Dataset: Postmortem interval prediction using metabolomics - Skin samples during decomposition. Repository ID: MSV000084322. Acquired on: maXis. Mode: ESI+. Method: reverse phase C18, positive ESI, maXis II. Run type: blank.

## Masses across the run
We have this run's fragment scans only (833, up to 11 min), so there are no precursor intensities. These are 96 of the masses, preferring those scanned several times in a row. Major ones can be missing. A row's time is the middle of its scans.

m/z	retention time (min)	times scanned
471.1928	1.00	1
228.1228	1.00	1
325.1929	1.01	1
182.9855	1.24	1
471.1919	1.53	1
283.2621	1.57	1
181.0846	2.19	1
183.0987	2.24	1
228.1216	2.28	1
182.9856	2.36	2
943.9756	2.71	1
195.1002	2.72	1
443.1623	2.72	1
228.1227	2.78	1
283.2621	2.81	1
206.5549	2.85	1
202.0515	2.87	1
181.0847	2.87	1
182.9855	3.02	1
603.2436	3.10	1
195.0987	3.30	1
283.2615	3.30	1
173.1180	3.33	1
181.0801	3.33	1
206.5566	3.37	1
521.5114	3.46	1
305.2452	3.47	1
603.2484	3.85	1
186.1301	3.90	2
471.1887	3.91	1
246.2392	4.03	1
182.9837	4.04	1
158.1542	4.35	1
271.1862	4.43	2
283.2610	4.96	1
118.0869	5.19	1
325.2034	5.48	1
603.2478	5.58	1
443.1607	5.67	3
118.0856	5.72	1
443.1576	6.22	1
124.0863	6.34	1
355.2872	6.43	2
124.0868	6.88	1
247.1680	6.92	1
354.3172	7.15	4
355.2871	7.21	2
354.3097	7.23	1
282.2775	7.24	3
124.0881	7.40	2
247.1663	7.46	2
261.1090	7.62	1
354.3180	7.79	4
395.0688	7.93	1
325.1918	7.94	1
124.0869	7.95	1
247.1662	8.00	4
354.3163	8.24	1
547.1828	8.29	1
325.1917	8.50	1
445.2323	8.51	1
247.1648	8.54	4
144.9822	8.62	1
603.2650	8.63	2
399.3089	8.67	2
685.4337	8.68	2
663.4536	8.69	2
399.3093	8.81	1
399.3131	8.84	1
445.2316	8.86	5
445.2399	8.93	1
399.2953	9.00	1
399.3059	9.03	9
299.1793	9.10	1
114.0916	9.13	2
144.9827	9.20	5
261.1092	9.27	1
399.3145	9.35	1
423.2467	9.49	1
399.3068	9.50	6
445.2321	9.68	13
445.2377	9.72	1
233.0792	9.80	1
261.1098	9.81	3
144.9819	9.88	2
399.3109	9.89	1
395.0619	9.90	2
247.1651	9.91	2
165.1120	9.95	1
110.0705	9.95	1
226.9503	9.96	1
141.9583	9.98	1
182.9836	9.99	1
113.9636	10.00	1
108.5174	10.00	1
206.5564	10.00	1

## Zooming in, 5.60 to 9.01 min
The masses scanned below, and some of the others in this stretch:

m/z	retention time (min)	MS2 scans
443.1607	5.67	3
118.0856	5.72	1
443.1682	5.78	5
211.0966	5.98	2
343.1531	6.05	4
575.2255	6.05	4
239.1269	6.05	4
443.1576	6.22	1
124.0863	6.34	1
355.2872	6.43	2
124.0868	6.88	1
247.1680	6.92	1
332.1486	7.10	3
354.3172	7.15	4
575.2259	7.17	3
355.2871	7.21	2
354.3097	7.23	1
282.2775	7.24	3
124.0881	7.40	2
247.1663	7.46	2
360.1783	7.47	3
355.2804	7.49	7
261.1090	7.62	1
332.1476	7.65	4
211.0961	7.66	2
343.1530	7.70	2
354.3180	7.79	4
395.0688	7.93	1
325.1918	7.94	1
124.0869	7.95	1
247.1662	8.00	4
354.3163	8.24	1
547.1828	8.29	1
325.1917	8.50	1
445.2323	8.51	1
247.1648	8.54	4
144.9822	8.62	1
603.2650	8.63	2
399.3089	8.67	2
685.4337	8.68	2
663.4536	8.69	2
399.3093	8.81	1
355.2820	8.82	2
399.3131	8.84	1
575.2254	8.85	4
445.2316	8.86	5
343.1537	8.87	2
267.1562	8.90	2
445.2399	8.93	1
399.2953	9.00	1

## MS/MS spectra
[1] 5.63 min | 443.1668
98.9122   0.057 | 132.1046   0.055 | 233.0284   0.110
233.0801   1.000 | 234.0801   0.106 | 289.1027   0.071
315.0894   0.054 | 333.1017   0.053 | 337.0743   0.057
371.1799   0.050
Best ion formula, uncertain: C22H28NaO8+. This scan alone may not settle the call. Confidence 0.89.
Peak assignments: m/z 371.1799 C20H28NaO5+ (loss of C2O3); m/z 315.0894 C17H15O6+; m/z 289.1027 C14H18NaO5+

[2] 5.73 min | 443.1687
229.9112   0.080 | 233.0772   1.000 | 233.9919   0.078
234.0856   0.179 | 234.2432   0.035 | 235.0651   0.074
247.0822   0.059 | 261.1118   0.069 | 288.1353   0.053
Best ion formula, uncertain: C22H28NaO8+. This scan alone may not settle the call. Confidence 0.84.
Peak assignments: m/z 247.0822 C10H15O7+; m/z 233.0772 C11H14NaO4+

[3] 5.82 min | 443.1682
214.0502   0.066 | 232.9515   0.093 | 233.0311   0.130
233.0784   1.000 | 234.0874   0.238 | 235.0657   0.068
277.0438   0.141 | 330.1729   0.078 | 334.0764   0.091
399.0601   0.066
The ion is C22H28NaO8+. This scan alone may not settle the call. Confidence 0.94.
Peak assignments: m/z 233.0311 C8H9O8+

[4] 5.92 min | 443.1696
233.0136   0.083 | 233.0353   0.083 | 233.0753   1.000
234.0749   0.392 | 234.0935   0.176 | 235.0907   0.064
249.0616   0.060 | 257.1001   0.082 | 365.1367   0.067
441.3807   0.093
Best ion formula, uncertain: C22H28NaO8+. This scan alone may not settle the call. Some main peaks are unassigned, so the spectrum may be mixed.

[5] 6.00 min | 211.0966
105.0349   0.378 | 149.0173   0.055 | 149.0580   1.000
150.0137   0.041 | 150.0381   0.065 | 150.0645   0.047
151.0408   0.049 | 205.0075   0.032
The ion is C11H15O4+. This scan alone may not settle the call. Some main peaks are unassigned, so the spectrum may be mixed.

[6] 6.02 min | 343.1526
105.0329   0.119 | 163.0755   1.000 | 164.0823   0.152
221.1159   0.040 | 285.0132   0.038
Tentatively Di(propylene glycol) dibenzoate, CC(COCC(C)OC(=O)c1ccccc1)OC(=O)c1ccccc1 (C20H22O5, [M+H]+). Confidence 0.60. Likely class: Benzene and substituted derivatives.
Candidates for C20H22O5 [M+H]+, with the chance of each: Di(propylene glycol) dibenzoate, CC(COCC(C)OC(=O)c1ccccc1)OC(=O)c1ccccc1 0.60; 2-(2-benzoyloxypropoxy)propyl benzoate, CC(COC(=O)c1ccccc1)OCC(C)OC(=O)c1ccccc1 0.11; 3-(3-benzoyloxypropoxy)propyl benzoate, O=C(OCCCOCCCOC(=O)c1ccccc1)c1ccccc1 0.10; 2-(1-benzoyloxypropan-2-yloxy)propyl benzoate, CC(COC(=O)c1ccccc1)OC(C)COC(=O)c1ccccc1 0.09; none of these 0.10
Peak assignments: m/z 163.0755 C10H11O2+; m/z 105.0329 C7H5O+

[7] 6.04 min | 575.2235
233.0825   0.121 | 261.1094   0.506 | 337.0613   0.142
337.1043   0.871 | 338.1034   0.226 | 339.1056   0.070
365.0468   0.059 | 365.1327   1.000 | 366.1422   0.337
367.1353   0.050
Ion C31H36NaO9+, likely [M+Na]+ of C31H36O9; structure open. Confidence 0.78.
Peak assignments: m/z 365.1327 C20H22NaO5+; m/z 233.0825 C13H13O4+

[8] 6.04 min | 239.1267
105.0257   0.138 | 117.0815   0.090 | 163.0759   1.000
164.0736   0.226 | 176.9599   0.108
Best ion formula, uncertain: C13H19O4+. Confidence 0.52.
Peak assignments: m/z 163.0759 C10H11O2+ (loss of C3H8O2)

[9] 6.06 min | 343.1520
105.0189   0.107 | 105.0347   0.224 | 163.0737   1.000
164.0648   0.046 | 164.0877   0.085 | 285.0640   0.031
Tentatively Di(propylene glycol) dibenzoate, CC(COCC(C)OC(=O)c1ccccc1)OC(=O)c1ccccc1 (C20H22O5, [M+H]+). Confidence 0.57. Likely class: Benzene and substituted derivatives. This scan alone may not settle the call.
Candidates for C20H22O5 [M+H]+, with the chance of each: Di(propylene glycol) dibenzoate, CC(COCC(C)OC(=O)c1ccccc1)OC(=O)c1ccccc1 0.57; 2-(2-benzoyloxypropoxy)propyl benzoate, CC(COC(=O)c1ccccc1)OCC(C)OC(=O)c1ccccc1 0.10; 3-(3-benzoyloxypropoxy)propyl benzoate, O=C(OCCCOCCCOC(=O)c1ccccc1)c1ccccc1 0.09; 2-(1-benzoyloxypropan-2-yloxy)propyl benzoate, CC(COC(=O)c1ccccc1)OC(C)COC(=O)c1ccccc1 0.08; none of these 0.16
Peak assignments: m/z 163.0737 C10H11O2+; m/z 105.0347 C7H5O+; m/z 105.0189 C3H5O4+

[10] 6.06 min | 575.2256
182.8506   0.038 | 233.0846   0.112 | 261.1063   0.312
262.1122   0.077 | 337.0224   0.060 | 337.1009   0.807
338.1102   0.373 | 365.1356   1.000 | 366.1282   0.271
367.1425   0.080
Ion C31H36NaO9+, likely [M+Na]+ of C31H36O9; structure open. This scan alone may not settle the call. Confidence 0.74.
Peak assignments: m/z 367.1425 C18H23O8+

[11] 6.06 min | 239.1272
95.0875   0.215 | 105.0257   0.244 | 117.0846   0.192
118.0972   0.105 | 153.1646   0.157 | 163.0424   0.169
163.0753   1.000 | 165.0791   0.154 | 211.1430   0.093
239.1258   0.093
The ion is C13H19O4+. This scan alone may not settle the call.

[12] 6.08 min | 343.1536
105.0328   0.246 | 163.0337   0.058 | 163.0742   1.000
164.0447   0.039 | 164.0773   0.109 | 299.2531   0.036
Tentatively Di(propylene glycol) dibenzoate, CC(COCC(C)OC(=O)c1ccccc1)OC(=O)c1ccccc1 (C20H22O5, [M+H]+). Confidence 0.60. Likely class: Benzene and substituted derivatives.
Candidates for C20H22O5 [M+H]+, with the chance of each: Di(propylene glycol) dibenzoate, CC(COCC(C)OC(=O)c1ccccc1)OC(=O)c1ccccc1 0.60; 2-(2-benzoyloxypropoxy)propyl benzoate, CC(COC(=O)c1ccccc1)OCC(C)OC(=O)c1ccccc1 0.11; 3-(3-benzoyloxypropoxy)propyl benzoate, O=C(OCCCOCCCOC(=O)c1ccccc1)c1ccccc1 0.10; 2-(1-benzoyloxypropan-2-yloxy)propyl benzoate, CC(COC(=O)c1ccccc1)OC(C)COC(=O)c1ccccc1 0.09; none of these 0.10
Peak assignments: m/z 163.0742 C10H11O2+; m/z 105.0328 C7H5O+

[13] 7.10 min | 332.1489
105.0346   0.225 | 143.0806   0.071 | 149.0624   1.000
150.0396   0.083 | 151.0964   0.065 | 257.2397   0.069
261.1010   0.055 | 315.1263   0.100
The ion is C18H22NO5+. Some main peaks are unassigned, so the spectrum may be mixed.

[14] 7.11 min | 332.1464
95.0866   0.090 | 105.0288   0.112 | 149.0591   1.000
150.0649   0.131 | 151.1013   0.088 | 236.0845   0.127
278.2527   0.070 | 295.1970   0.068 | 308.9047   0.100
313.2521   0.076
Tentatively Diethylene glycol dibenzoate, O=C(OCCOCCOC(=O)c1ccccc1)c1ccccc1 (C18H18O5, [M+NH4]+). Confidence 0.64. Likely class: Benzene and substituted derivatives. This scan alone may not settle the call.
Candidates for C18H18O5 [M+NH4]+, with the chance of each: Diethylene glycol dibenzoate, O=C(OCCOCCOC(=O)c1ccccc1)c1ccccc1 0.64; none of these 0.36
Peak assignments: m/z 149.0591 C9H9O2+; m/z 95.0866 C7H11+

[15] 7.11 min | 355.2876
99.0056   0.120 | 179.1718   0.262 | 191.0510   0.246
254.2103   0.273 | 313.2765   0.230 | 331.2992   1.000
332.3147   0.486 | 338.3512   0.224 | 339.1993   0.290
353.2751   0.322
Best ion formula, uncertain: C21H39O4+. This scan alone may not settle the call.

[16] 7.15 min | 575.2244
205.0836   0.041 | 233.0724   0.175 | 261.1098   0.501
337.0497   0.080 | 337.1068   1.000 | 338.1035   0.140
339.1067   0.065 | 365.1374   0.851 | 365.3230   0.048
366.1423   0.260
Ion C31H36NaO9+, likely [M+Na]+ of C31H36O9; structure open. Confidence 0.78.
Peak assignments: m/z 337.0497 C13H14NaO9+; m/z 205.0836 C10H14NaO3+

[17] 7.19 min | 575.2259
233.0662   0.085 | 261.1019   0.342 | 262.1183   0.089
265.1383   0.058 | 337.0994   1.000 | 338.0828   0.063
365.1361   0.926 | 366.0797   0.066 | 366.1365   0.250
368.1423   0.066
Best ion formula, uncertain: C31H36NaO9+. This scan alone may not settle the call. Some main peaks are unassigned, so the spectrum may be mixed.

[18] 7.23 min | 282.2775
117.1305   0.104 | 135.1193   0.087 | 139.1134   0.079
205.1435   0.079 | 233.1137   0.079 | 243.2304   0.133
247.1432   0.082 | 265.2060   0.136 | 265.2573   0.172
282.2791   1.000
The ion is C18H36NO+. This scan alone may not settle the call.

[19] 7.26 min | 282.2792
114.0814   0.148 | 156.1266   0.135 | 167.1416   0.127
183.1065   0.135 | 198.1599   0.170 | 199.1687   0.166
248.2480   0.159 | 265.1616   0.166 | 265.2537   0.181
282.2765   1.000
The ion is C18H36NO+. This scan alone may not settle the call.

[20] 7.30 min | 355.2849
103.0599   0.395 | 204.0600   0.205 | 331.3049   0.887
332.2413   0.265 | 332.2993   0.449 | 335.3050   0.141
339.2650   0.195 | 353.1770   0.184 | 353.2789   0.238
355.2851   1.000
Best ion formula, uncertain: C21H39O4+. This scan alone may not settle the call.

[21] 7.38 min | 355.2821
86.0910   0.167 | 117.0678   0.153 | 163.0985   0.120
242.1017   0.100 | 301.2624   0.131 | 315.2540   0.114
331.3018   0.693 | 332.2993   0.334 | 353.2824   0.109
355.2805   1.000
Best ion formula, uncertain: C21H39O4+. This scan alone may not settle the call.

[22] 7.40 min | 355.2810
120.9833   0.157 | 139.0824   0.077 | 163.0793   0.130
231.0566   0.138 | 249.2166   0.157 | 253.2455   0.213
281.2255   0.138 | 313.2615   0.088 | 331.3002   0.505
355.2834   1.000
Best ion formula, uncertain: C21H39O4+. This scan alone may not settle the call.

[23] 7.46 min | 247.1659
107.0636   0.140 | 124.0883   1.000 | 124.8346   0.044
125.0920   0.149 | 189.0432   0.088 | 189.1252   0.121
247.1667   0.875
The ion is C12H19N6+. This scan alone may not settle the call. Confidence 0.97.
Peak assignments: m/z 247.1667 precursor; m/z 124.0883 C6H10N3+

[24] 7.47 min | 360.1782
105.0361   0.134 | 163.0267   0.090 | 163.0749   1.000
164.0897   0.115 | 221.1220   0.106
Tentatively Di(propylene glycol) dibenzoate, CC(COCC(C)OC(=O)c1ccccc1)OC(=O)c1ccccc1 (C20H22O5, [M+NH4]+). Confidence 0.51. Likely class: Benzene and substituted derivatives.
Candidates for C20H22O5 [M+NH4]+, with the chance of each: Di(propylene glycol) dibenzoate, CC(COCC(C)OC(=O)c1ccccc1)OC(=O)c1ccccc1 0.51; 2-(2-benzoyloxypropoxy)propyl benzoate, CC(COC(=O)c1ccccc1)OCC(C)OC(=O)c1ccccc1 0.21; 2-(1-benzoyloxypropan-2-yloxy)propyl benzoate, CC(COC(=O)c1ccccc1)OC(C)COC(=O)c1ccccc1 0.11; 3-(3-benzoyloxypropoxy)propyl benzoate, O=C(OCCCOCCCOC(=O)c1ccccc1)c1ccccc1 0.09; none of these 0.08
Peak assignments: m/z 163.0749 C10H11O2+

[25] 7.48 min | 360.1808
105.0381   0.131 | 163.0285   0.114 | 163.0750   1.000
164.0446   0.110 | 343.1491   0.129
Tentatively Di(propylene glycol) dibenzoate, CC(COCC(C)OC(=O)c1ccccc1)OC(=O)c1ccccc1 or a related isomer (C20H22O5, [M+NH4]+). Confidence 0.58.
Candidates for C20H22O5 [M+NH4]+, with the chance of each: Di(propylene glycol) dibenzoate, CC(COCC(C)OC(=O)c1ccccc1)OC(=O)c1ccccc1 0.20; 3-(3-benzoyloxypropoxy)propyl benzoate, O=C(OCCCOCCCOC(=O)c1ccccc1)c1ccccc1 0.08; 2-(2-benzoyloxypropoxy)propyl benzoate, CC(COC(=O)c1ccccc1)OCC(C)OC(=O)c1ccccc1 0.04; 2-(1-benzoyloxypropan-2-yloxy)propyl benzoate, CC(COC(=O)c1ccccc1)OC(C)COC(=O)c1ccccc1 0.03; none of these 0.65
Peak assignments: m/z 163.0750 C10H11O2+

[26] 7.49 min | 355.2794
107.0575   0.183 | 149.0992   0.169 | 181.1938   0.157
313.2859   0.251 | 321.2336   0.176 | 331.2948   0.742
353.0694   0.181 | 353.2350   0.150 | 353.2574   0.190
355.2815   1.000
Best ion formula, uncertain: C21H39O4+. This scan alone may not settle the call.

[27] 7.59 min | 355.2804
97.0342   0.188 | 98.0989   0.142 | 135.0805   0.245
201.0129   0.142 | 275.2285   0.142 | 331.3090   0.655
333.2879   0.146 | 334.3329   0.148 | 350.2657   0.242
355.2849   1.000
Best ion formula, uncertain: C21H39O4+. This scan alone may not settle the call.

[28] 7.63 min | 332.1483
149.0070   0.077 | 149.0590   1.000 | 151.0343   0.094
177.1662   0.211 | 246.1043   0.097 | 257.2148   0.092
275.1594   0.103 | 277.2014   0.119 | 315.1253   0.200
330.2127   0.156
Best ion formula, uncertain: C18H22NO5+. Confidence 0.85.
Peak assignments: m/z 315.1253 C18H19O5+ (loss of NH3); m/z 149.0590 C9H9O2+

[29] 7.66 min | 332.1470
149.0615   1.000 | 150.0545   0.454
Best ion formula, uncertain: C18H22NO5+. This scan alone may not settle the call. Confidence 0.76.
Peak assignments: m/z 150.0545 C8H8NO2+; m/z 149.0615 C9H9O2+

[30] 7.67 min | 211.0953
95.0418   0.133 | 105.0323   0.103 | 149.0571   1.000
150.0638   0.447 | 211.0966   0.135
Best ion formula, uncertain: C11H15O4+. Some main peaks are unassigned, so the spectrum may be mixed.

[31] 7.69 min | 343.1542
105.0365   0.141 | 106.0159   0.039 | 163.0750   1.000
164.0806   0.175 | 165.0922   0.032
Tentatively Di(propylene glycol) dibenzoate, CC(COCC(C)OC(=O)c1ccccc1)OC(=O)c1ccccc1 (C20H22O5, [M+H]+). This scan alone may not settle the call. Confidence 0.56.
Candidates for C20H22O5 [M+H]+, with the chance of each: Di(propylene glycol) dibenzoate, CC(COCC(C)OC(=O)c1ccccc1)OC(=O)c1ccccc1 0.56; 2-(2-benzoyloxypropoxy)propyl benzoate, CC(COC(=O)c1ccccc1)OCC(C)OC(=O)c1ccccc1 0.06; 3-(3-benzoyloxypropoxy)propyl benzoate, O=C(OCCCOCCCOC(=O)c1ccccc1)c1ccccc1 0.05; none of these 0.33
Peak assignments: m/z 163.0750 C10H11O2+

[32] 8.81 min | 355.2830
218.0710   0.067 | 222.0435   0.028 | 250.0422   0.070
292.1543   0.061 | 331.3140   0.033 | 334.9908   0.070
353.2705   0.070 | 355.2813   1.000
Best ion formula, uncertain: C21H39O4+. This scan alone may not settle the call.

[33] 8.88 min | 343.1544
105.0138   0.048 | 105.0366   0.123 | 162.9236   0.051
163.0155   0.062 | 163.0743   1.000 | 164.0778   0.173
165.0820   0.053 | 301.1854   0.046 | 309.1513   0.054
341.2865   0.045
Likely Di(propylene glycol) dibenzoate, CC(COCC(C)OC(=O)c1ccccc1)OC(=O)c1ccccc1 or a close isomer (C20H22O5, [M+H]+). Confidence 0.72. Likely class: Benzene and substituted derivatives. This scan alone may not settle the call.
Candidates for C20H22O5 [M+H]+, with the chance of each: Di(propylene glycol) dibenzoate, CC(COCC(C)OC(=O)c1ccccc1)OC(=O)c1ccccc1 0.31; 2-(2-benzoyloxypropoxy)propyl benzoate, CC(COC(=O)c1ccccc1)OCC(C)OC(=O)c1ccccc1 0.09; 3-(3-benzoyloxypropoxy)propyl benzoate, O=C(OCCCOCCCOC(=O)c1ccccc1)c1ccccc1 0.04; 2-(1-benzoyloxypropan-2-yloxy)propyl benzoate, CC(COC(=O)c1ccccc1)OC(C)COC(=O)c1ccccc1 0.03; none of these 0.53
Peak assignments: m/z 163.0743 C10H11O2+

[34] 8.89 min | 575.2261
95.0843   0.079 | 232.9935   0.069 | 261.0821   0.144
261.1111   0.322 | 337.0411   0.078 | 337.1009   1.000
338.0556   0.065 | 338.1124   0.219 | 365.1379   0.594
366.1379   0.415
Ion C31H36NaO9+, likely [M+Na]+ of C31H36O9; structure open. Some main peaks are unassigned, so the spectrum may be mixed.

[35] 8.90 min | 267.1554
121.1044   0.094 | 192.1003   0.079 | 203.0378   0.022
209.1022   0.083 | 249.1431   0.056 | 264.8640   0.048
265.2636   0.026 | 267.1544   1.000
Best ion formula, uncertain: C13H24NaO4+. This scan alone may not settle the call.

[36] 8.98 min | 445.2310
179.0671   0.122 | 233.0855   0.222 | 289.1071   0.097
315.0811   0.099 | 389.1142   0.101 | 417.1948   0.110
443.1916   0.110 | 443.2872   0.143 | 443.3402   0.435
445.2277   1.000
Best ion formula, uncertain: C20H39NaO7P+. This scan alone may not settle the call.

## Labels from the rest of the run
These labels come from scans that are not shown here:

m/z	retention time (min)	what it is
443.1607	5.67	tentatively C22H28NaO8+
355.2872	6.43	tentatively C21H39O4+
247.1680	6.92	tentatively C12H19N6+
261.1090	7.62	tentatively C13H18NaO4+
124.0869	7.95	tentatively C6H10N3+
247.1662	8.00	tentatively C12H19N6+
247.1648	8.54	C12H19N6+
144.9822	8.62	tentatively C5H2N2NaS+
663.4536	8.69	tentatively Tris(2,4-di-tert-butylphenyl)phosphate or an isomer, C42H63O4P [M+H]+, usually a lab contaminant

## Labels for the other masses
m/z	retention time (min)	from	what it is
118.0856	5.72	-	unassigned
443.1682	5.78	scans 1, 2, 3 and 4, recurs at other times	tentatively C22H28NaO8+ (perhaps background, or a peak's tail)
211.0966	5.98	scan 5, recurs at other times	probably C11H15O4+ (the spectrum may be mixed) (perhaps background, or a peak's tail)
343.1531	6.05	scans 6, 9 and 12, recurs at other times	tentatively Di(propylene glycol) dibenzoate, C20H22O5 [M+H]+, usually a lab contaminant (perhaps background, or a peak's tail)
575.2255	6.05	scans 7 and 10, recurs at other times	probably C31H36O9 [M+Na]+ (perhaps background, or a peak's tail)
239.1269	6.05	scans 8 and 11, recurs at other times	tentatively C13H19O4+ (perhaps background, or a peak's tail)
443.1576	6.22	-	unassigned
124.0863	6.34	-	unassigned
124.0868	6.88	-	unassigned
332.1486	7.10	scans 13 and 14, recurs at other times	tentatively Diethylene glycol dibenzoate, C18H18O5 [M+NH4]+, usually a lab contaminant (perhaps background, or a peak's tail)
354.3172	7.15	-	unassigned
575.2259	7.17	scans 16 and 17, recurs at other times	probably C31H36O9 [M+Na]+ (perhaps background, or a peak's tail)
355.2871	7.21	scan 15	tentatively C21H39O4+
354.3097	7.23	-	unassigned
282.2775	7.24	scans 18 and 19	probably C18H36NO+
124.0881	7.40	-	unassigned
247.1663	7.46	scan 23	probably C12H19N6+
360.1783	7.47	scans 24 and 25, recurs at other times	tentatively Di(propylene glycol) dibenzoate, C20H22O5 [M+NH4]+, usually a lab contaminant (perhaps background, or a peak's tail)
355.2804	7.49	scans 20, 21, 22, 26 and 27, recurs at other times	tentatively C21H39O4+ (perhaps background, or a peak's tail)
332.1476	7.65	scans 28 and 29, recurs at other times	tentatively C18H22NO5+ (perhaps background, or a peak's tail)
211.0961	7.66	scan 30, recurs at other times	tentatively C11H15O4+ (the spectrum may be mixed) (perhaps background, or a peak's tail)
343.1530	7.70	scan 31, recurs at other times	tentatively Di(propylene glycol) dibenzoate, C20H22O5 [M+H]+, usually a lab contaminant (perhaps background, or a peak's tail)
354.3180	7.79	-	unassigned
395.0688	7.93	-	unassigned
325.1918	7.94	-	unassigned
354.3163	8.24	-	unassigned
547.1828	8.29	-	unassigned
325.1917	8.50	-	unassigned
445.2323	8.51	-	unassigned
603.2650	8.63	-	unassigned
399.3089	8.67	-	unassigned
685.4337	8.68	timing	probably [M+Na]+ of the molecule that gives 663.4536 (tentatively Tris(2,4-di-tert-butylphenyl)phosphate or an isomer), usually a lab contaminant
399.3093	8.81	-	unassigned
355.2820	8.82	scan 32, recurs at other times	tentatively C21H39O4+ (perhaps background, or a peak's tail)
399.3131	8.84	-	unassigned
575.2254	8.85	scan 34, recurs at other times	probably C31H36O9 [M+Na]+ (the spectrum may be mixed) (perhaps background, or a peak's tail)
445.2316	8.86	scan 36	tentatively C20H39NaO7P+
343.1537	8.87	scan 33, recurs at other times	likely Di(propylene glycol) dibenzoate or an isomer, C20H22O5 [M+H]+, usually a lab contaminant (perhaps background, or a peak's tail)
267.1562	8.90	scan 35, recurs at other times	tentatively C13H24NaO4+ (perhaps background, or a peak's tail)
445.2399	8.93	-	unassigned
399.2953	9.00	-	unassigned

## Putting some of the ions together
- At 8.69 min, 2 masses probably come from one molecule, tentatively Tris(2,4-di-tert-butylphenyl)phosphate or an isomer (C42H63O4P), usually a lab contaminant: 663.4536 [M+H]+ and 685.4337 [M+Na]+.